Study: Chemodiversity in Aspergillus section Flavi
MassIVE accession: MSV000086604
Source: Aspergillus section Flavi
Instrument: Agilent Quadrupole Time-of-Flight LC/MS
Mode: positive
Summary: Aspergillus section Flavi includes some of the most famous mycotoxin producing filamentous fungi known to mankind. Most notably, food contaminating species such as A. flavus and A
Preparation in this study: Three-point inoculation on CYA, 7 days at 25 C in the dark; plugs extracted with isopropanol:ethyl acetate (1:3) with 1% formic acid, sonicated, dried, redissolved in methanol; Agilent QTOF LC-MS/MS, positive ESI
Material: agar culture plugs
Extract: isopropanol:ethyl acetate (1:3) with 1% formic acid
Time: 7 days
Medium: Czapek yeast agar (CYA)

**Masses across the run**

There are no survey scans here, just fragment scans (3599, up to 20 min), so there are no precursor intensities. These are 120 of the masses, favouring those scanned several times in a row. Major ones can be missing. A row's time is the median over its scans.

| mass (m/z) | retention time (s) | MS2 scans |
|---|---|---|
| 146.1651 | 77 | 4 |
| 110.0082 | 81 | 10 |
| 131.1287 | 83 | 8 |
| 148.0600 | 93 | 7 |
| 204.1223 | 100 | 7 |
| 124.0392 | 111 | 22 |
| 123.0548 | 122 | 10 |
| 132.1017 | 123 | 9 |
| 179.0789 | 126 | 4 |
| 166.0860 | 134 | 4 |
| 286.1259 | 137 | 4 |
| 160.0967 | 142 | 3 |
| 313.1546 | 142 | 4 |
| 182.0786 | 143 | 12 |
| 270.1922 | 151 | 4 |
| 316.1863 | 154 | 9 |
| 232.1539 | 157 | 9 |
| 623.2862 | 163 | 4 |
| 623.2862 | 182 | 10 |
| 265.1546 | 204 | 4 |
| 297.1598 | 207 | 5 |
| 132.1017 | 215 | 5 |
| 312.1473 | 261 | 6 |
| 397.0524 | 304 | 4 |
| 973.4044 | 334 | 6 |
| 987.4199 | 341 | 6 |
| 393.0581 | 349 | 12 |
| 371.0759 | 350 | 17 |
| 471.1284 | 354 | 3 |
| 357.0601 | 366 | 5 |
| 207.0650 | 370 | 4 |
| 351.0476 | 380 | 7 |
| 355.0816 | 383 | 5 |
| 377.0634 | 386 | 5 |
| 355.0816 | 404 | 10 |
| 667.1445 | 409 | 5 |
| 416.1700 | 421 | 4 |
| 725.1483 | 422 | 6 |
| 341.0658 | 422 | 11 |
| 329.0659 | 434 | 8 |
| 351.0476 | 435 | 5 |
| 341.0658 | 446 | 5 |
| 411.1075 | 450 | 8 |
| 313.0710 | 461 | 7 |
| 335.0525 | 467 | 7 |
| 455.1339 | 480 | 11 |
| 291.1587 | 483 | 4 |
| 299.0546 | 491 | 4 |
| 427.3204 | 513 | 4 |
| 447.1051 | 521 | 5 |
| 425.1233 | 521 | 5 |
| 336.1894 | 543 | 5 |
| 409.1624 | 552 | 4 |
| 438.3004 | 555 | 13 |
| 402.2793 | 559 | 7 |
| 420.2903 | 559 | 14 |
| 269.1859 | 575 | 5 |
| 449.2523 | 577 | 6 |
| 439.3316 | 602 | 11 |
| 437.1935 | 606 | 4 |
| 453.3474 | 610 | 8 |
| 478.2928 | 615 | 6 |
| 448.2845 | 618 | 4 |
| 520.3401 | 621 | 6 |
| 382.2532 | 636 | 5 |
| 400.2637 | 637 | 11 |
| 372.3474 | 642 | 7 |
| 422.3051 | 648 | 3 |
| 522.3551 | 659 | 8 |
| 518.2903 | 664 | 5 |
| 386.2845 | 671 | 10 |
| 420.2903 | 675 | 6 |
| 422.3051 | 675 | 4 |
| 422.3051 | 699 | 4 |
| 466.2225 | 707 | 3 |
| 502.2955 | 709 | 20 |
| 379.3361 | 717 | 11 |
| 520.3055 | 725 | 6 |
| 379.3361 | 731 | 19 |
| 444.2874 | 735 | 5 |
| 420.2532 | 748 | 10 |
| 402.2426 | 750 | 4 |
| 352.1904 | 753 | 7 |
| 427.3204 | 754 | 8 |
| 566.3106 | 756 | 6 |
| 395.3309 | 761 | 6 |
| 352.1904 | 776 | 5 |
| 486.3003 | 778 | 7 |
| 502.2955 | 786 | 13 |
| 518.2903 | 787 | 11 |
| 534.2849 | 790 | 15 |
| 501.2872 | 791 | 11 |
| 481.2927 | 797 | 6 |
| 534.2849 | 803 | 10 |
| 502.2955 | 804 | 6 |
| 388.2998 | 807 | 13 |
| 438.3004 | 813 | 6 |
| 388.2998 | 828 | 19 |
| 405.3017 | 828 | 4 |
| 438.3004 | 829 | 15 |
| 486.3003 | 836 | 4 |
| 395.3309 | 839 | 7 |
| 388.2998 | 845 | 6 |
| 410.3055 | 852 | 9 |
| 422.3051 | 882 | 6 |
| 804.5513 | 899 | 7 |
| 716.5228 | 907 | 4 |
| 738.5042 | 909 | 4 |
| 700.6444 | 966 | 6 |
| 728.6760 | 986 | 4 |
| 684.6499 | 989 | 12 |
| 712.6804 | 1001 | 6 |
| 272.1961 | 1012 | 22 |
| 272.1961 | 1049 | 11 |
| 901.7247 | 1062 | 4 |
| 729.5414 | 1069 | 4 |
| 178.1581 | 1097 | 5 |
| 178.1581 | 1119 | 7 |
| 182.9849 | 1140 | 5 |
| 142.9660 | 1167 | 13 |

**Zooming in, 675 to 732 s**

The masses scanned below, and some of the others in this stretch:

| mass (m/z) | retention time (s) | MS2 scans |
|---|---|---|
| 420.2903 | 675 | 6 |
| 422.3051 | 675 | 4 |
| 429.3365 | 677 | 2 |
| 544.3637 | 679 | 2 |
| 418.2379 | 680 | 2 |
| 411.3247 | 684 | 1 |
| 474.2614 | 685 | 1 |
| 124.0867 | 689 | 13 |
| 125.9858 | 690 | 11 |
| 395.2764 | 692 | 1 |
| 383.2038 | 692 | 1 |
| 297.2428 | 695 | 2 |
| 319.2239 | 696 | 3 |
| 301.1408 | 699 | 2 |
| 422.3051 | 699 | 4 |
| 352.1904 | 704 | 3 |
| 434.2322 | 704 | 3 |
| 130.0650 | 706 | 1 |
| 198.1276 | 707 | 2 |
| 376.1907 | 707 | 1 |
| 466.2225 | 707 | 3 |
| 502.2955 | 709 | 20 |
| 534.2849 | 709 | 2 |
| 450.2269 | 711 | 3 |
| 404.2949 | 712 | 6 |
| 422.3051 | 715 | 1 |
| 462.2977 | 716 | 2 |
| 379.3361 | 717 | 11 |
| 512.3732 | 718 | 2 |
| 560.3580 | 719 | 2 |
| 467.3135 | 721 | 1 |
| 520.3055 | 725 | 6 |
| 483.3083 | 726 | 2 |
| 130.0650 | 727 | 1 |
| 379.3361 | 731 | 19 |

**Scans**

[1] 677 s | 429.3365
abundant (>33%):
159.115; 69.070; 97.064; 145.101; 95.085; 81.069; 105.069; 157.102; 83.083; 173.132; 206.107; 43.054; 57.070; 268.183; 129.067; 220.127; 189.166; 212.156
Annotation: Tentative composition C28H45O3+.
Fragment ions: m/z 268.183 C19H24O+•; m/z 212.156 C16H20+•; m/z 173.132 C13H17+; m/z 145.101 C11H13+; m/z 105.069 C8H9+; m/z 97.064 C6H9O+; m/z 95.085 C7H11+; m/z 81.069 C6H9+; m/z 69.070 C5H9+; m/z 57.070 C4H9+; m/z 43.054 C3H7+

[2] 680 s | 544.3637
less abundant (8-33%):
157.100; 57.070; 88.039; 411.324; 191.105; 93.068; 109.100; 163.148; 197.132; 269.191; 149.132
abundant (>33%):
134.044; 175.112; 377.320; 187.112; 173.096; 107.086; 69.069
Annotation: Tentative composition C32H50NO6+.
Fragment ions: m/z 411.324 C28H43O2+; m/z 377.320 C28H41+; m/z 197.132 C15H17+; m/z 187.112 C13H15O+; m/z 175.112 C12H15O+; m/z 173.096 C12H13O+; m/z 163.148 C12H19+; m/z 157.100 C12H13+; m/z 149.132 C11H17+; m/z 134.044 C4H8NO4+; m/z 109.100 C8H13+; m/z 107.086 C8H11+; m/z 88.039 C3H6NO2+; m/z 69.069 C5H9+; m/z 57.070 C4H9+

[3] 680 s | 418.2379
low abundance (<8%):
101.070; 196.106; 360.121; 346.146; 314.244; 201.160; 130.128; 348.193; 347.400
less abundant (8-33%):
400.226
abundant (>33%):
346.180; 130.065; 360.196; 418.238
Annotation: Tentative composition C27H32NO3+.
Fragment ions: m/z 418.238 C27H32NO3+ (precursor); m/z 400.226 C27H30NO2+ (loss of H2O); m/z 360.196 C24H26NO2+ (loss of C3H6O); m/z 346.180 C23H24NO2+ (loss of C4H8O); m/z 130.065 C9H8N+
Candidates for C27H31NO3 [M+H]+, with the chance of each: Paspalicine, CC1(C)OC23CCC4(C)C(CCC5Cc6c([nH]c7ccccc67)C54C)C2=CC(=O)C1O3 0.16; Cc1ccc2c3c([nH]c2c1)C1C(CCC2C4=CC(=O)C5OC4(CCC21C)OC5(C)C)C3 0.04; other 0.80

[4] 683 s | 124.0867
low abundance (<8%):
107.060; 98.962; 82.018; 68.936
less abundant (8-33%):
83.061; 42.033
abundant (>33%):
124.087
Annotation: Ion formula C6H10N3+; adduct and structure open. This scan alone may not settle the call.
Fragment ions: m/z 124.087 C6H10N3+ (precursor); m/z 107.060 C6H7N2+ (loss of NH3); m/z 83.061 C4H7N2+ (loss of C2H3N); m/z 42.033 C2H4N+ (loss of C4H6N2)

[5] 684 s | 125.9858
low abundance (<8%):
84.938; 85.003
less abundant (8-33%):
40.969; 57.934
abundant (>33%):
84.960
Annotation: Likely inorganic or metal-containing ion. This scan alone may not settle the call.

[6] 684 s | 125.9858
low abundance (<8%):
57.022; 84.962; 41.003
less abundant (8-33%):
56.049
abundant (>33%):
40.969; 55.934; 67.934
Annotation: Likely inorganic or metal-containing ion.

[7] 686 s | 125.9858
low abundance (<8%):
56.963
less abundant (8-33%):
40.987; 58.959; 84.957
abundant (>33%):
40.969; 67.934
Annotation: Likely inorganic or metal-containing ion.

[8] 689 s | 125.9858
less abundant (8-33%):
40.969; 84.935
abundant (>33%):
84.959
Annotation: Likely inorganic or metal-containing ion.

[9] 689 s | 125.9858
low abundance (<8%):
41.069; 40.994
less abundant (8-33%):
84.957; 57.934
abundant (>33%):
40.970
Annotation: Likely inorganic or metal-containing ion.

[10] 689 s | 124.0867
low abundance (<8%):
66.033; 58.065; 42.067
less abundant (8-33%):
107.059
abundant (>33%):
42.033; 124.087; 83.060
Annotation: Ion formula C6H10N3+; adduct and structure open. This scan alone may not settle the call.
Fragment ions: m/z 124.087 C6H10N3+ (precursor); m/z 107.059 C6H7N2+ (loss of NH3); m/z 83.060 C4H7N2+ (loss of C2H3N); m/z 66.033 C4H4N+ (loss of C2H6N2); m/z 42.033 C2H4N+ (loss of C4H6N2)

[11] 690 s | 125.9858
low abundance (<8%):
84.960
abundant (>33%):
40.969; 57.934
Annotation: Likely inorganic or metal-containing ion.

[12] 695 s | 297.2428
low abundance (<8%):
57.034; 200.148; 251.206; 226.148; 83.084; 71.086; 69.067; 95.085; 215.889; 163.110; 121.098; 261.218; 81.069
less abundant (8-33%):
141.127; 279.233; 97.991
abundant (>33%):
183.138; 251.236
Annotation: Ion formula C18H33O3+; adduct and structure open. This scan alone may not settle the call.
Fragment ions: m/z 251.236 C17H31O+ (loss of CH2O2); m/z 183.138 C11H19O2+; m/z 141.127 C9H17O+; m/z 95.085 C7H11+; m/z 71.086 C5H11+; m/z 57.034 C3H5O+

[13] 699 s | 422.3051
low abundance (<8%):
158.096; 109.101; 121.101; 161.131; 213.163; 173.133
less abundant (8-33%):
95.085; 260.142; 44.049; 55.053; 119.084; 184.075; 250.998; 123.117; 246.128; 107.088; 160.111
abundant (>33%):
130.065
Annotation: Tentative composition C28H40NO2+.
Fragment ions: m/z 213.163 C16H21+; m/z 184.075 C12H10NO+; m/z 173.133 C13H17+; m/z 161.131 C12H17+; m/z 160.111 C11H14N+; m/z 158.096 C11H12N+; m/z 130.065 C9H8N+; m/z 123.117 C9H15+; m/z 121.101 C9H13+; m/z 109.101 C8H13+; m/z 95.085 C7H11+; m/z 44.049 C2H6N+
Candidates for C28H39NO2 [M+H]+, with the chance of each: Paspaline, CC(C)(O)C1CCC2(C)C(CCC3(C)C2CCC2Cc4c([nH]c5ccccc45)C23C)O1 0.21; Penicilindole B, CC(C)=CCCC12C(=O)CCC(C)C1(C)CCC(C)(O)C2Cc1c[nH]c2ccccc12 0.05; C=C1CCC2C3(C)CCC(C(C)(C)O)OC3CCC2(C)C1Cc1c[nH]c2ccccc12 0.04; other 0.70

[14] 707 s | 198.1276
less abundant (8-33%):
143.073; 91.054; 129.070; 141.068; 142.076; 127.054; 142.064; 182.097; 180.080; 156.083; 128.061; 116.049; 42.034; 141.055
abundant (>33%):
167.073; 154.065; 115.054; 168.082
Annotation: Ion formula C14H16N+; adduct and structure open.
Fragment ions: m/z 154.065 C11H8N+ (loss of C3H8); m/z 143.073 C10H9N+•; m/z 142.064 C10H8N+ (loss of C4H8); m/z 129.070 C10H9+ (loss of C4H7N); m/z 127.054 C10H7+ (loss of C4H9N); m/z 116.049 C8H6N+ (loss of C6H10); m/z 115.054 C9H7+ (loss of C5H9N); m/z 91.054 C7H7+; m/z 42.034 C2H4N+

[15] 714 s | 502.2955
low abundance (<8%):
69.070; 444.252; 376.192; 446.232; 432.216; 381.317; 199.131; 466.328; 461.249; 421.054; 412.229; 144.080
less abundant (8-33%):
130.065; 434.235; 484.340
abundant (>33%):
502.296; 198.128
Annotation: Likely formula C32H39NO4 ([M+H]+, ion C32H40NO4+). Class: Naphthopyrans.
Fragment ions: m/z 502.296 C32H40NO4+ (precursor); m/z 444.252 C29H34NO3+ (loss of C3H6O); m/z 198.128 C14H16N+; m/z 130.065 C9H8N+; m/z 69.070 C5H9+
Candidates for C32H39NO4 [M+H]+, with the chance of each: C=CC(C)(C)c1cccc2[nH]c3c(c12)CC1CCC2(O)C4=CC(=O)C5OC4(CCC2(C)C31C)OC5(C)C 0.17; beta-Aflatrem, C=CC(C)(C)c1ccc2[nH]c3c(c2c1)CC1CCC2(O)C4=CC(=O)C5OC4(CCC2(C)C31C)OC5(C)C 0.04; other 0.79

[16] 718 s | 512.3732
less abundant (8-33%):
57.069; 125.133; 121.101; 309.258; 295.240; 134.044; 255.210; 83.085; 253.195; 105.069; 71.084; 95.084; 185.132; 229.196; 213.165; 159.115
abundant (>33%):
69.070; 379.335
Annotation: Tentative composition C32H50NO4+.
Fragment ions: m/z 379.335 C28H43+; m/z 309.258 C23H33+; m/z 295.240 C22H31+; m/z 255.210 C19H27+; m/z 253.195 C19H25+; m/z 185.132 C14H17+; m/z 134.044 C4H8NO4+; m/z 125.133 C9H17+; m/z 121.101 C9H13+; m/z 105.069 C8H9+; m/z 95.084 C7H11+; m/z 83.085 C6H11+; m/z 69.070 C5H9+; m/z 57.069 C4H9+
Candidates for C32H49NO4 [M+H]+, with the chance of each: 1-(ergostan-3beta-yl)-aspartate, CC(C)C(C)C=CC(C)C1CCC2C3=CC=C4CC(OC(=O)C(N)CC(=O)O)CCC4(C)C3CCC21C 0.29; other 0.71

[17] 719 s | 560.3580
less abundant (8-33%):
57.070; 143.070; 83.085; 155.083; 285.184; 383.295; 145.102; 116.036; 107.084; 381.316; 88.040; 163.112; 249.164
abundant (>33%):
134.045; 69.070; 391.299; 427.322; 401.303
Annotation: Tentative composition C32H50NO7+.
Fragment ions: m/z 427.322 C31H41N+•; m/z 401.303 C26H41O3+; m/z 391.299 C28H39O+; m/z 383.295 C26H39O2+; m/z 285.184 C19H25O2+; m/z 249.164 C19H21+; m/z 163.112 C11H15O+; m/z 143.070 C7H11O3+; m/z 134.045 C4H8NO4+; m/z 88.040 C3H6NO2+; m/z 83.085 C6H11+; m/z 69.070 C5H9+; m/z 57.070 C4H9+

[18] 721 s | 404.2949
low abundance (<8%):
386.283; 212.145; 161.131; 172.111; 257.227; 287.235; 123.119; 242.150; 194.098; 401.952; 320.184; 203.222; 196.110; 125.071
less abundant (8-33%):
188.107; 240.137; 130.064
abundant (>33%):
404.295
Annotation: Likely formula C28H37NO ([M+H]+, ion C28H38NO+). This scan alone may not settle the call.
Fragment ions: m/z 404.295 C28H38NO+ (precursor); m/z 386.283 C28H36N+ (loss of H2O); m/z 257.227 C19H29+; m/z 240.137 C16H18NO+; m/z 188.107 C12H14NO+; m/z 172.111 C12H14N+; m/z 130.064 C9H8N+

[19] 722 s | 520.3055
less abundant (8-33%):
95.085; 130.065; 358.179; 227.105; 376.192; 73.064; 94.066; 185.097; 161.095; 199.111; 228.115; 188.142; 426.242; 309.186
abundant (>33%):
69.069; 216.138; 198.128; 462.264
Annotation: Tentative composition C32H42NO5+. This scan alone may not settle the call.
Fragment ions: m/z 462.264 C29H36NO4+ (loss of C3H6O); m/z 426.242 C29H32NO2+; m/z 358.179 C24H24NO2+; m/z 309.186 C21H25O2+; m/z 228.115 C15H16O2+•; m/z 216.138 C14H18NO+; m/z 199.111 C14H15O+; m/z 198.128 C14H16N+; m/z 188.142 C13H18N+; m/z 161.095 C11H13O+; m/z 130.065 C9H8N+; m/z 95.085 C7H11+; m/z 73.064 C4H9O+; m/z 69.069 C5H9+

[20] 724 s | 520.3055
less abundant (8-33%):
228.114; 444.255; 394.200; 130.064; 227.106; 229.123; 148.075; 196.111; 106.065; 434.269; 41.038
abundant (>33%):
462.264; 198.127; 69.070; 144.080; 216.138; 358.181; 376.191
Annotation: Tentative composition C32H42NO5+.
Fragment ions: m/z 462.264 C29H36NO4+ (loss of C3H6O); m/z 434.269 C28H36NO3+ (loss of C4H6O2); m/z 394.200 C24H28NO4+; m/z 376.191 C24H26NO3+; m/z 228.114 C15H16O2+•; m/z 227.106 C15H15O2+; m/z 216.138 C14H18NO+; m/z 198.127 C14H16N+; m/z 196.111 C14H14N+; m/z 148.075 C9H10NO+; m/z 144.080 C10H10N+; m/z 130.064 C9H8N+; m/z 106.065 C7H8N+; m/z 69.070 C5H9+; m/z 41.038 C3H5+

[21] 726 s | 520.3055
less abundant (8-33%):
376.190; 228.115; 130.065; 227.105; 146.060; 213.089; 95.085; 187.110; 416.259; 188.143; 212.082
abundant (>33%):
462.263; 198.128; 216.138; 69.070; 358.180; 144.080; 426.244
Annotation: Tentative composition C32H42NO5+.
Fragment ions: m/z 462.263 C29H36NO4+ (loss of C3H6O); m/z 416.259 C28H34NO2+; m/z 376.190 C24H26NO3+; m/z 358.180 C24H24NO2+; m/z 228.115 C15H16O2+•; m/z 227.105 C15H15O2+; m/z 216.138 C14H18NO+; m/z 212.082 C14H12O2+•; m/z 198.128 C14H16N+; m/z 188.143 C13H18N+; m/z 187.110 C13H15O+; m/z 146.060 C9H8NO+; m/z 144.080 C10H10N+; m/z 130.065 C9H8N+; m/z 95.085 C7H11+; m/z 69.070 C5H9+

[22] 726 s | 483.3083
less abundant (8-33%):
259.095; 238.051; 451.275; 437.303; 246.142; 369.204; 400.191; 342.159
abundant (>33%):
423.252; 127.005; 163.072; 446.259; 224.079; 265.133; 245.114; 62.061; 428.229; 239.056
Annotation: Ion formula C28H44NaO5+; adduct and structure open. This scan alone may not settle the call. Some main peaks are unassigned, so the spectrum may be mixed.

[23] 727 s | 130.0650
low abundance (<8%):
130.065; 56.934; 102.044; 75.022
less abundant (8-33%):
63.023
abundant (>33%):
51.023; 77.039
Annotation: Ion formula C9H8N+; adduct and structure open.
Fragment ions: m/z 130.065 C9H8N+ (precursor); m/z 77.039 C6H5+ (loss of C3H3N); m/z 63.023 C5H3+ (loss of C4H5N); m/z 51.023 C4H3+ (loss of C5H5N)

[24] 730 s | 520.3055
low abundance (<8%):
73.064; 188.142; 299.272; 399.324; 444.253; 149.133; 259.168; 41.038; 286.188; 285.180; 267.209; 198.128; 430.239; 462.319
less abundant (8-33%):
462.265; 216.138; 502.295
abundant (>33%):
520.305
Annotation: Tentative composition C32H42NO5+.
Fragment ions: m/z 520.305 C32H42NO5+ (precursor); m/z 502.295 C32H40NO4+ (loss of H2O); m/z 462.265 C29H36NO4+ (loss of C3H6O); m/z 444.253 C29H34NO3+ (loss of C3H8O2); m/z 299.272 C22H35+; m/z 259.168 C17H23O2+; m/z 216.138 C14H18NO+; m/z 198.128 C14H16N+; m/z 73.064 C4H9O+; m/z 41.038 C3H5+

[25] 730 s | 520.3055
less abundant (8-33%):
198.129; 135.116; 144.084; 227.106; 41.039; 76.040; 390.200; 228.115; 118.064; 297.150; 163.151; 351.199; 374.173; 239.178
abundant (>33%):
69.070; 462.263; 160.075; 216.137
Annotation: Tentative composition C32H42NO5+. This scan alone may not settle the call.
Fragment ions: m/z 462.263 C29H36NO4+ (loss of C3H6O); m/z 374.173 C24H24NO3+; m/z 297.150 C22H19N+•; m/z 239.178 C18H23+; m/z 227.106 C15H15O2+; m/z 216.137 C14H18NO+; m/z 160.075 C10H10NO+; m/z 135.116 C10H15+; m/z 118.064 C8H8N+; m/z 76.040 C2H6NO2+; m/z 69.070 C5H9+; m/z 41.039 C3H5+

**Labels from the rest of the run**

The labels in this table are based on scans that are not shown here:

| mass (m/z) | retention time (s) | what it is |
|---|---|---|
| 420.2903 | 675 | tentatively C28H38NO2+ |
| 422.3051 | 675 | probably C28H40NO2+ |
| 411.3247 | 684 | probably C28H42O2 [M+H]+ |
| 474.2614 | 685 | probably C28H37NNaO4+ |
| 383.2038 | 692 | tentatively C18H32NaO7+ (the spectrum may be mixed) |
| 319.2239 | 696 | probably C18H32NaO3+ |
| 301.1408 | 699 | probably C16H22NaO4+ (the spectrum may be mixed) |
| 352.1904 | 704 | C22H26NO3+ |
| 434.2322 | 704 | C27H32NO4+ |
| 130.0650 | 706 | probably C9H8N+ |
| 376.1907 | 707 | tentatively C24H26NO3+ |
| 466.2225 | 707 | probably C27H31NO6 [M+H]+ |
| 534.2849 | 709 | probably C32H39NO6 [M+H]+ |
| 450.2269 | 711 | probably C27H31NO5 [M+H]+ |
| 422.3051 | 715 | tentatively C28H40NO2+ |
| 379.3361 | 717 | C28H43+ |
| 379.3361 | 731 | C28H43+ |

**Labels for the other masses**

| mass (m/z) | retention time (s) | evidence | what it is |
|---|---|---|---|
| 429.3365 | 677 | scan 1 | tentatively C28H45O3+ |
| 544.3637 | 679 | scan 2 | tentatively C32H50NO6+ |
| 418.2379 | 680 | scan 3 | tentatively C27H32NO3+ |
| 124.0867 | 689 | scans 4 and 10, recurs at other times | probably C6H10N3+ (perhaps background, or a peak's tail) |
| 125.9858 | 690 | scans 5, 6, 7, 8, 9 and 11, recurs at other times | probably an inorganic or metal-containing ion (perhaps background, or a peak's tail) |
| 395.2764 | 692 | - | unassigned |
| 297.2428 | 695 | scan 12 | probably C18H33O3+ |
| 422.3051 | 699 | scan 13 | tentatively C28H40NO2+ |
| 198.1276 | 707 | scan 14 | C14H16N+ |
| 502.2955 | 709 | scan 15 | probably C32H39NO4 [M+H]+ |
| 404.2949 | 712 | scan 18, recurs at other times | probably C28H37NO [M+H]+ (perhaps background, or a peak's tail) |
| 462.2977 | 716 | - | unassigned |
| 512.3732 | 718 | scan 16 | tentatively C32H50NO4+ |
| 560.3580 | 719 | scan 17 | tentatively C32H50NO7+ |
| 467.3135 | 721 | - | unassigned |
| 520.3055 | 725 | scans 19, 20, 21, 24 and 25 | tentatively C32H42NO5+ |
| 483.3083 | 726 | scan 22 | probably C28H44NaO5+ (the spectrum may be mixed) |
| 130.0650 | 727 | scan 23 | C9H8N+ |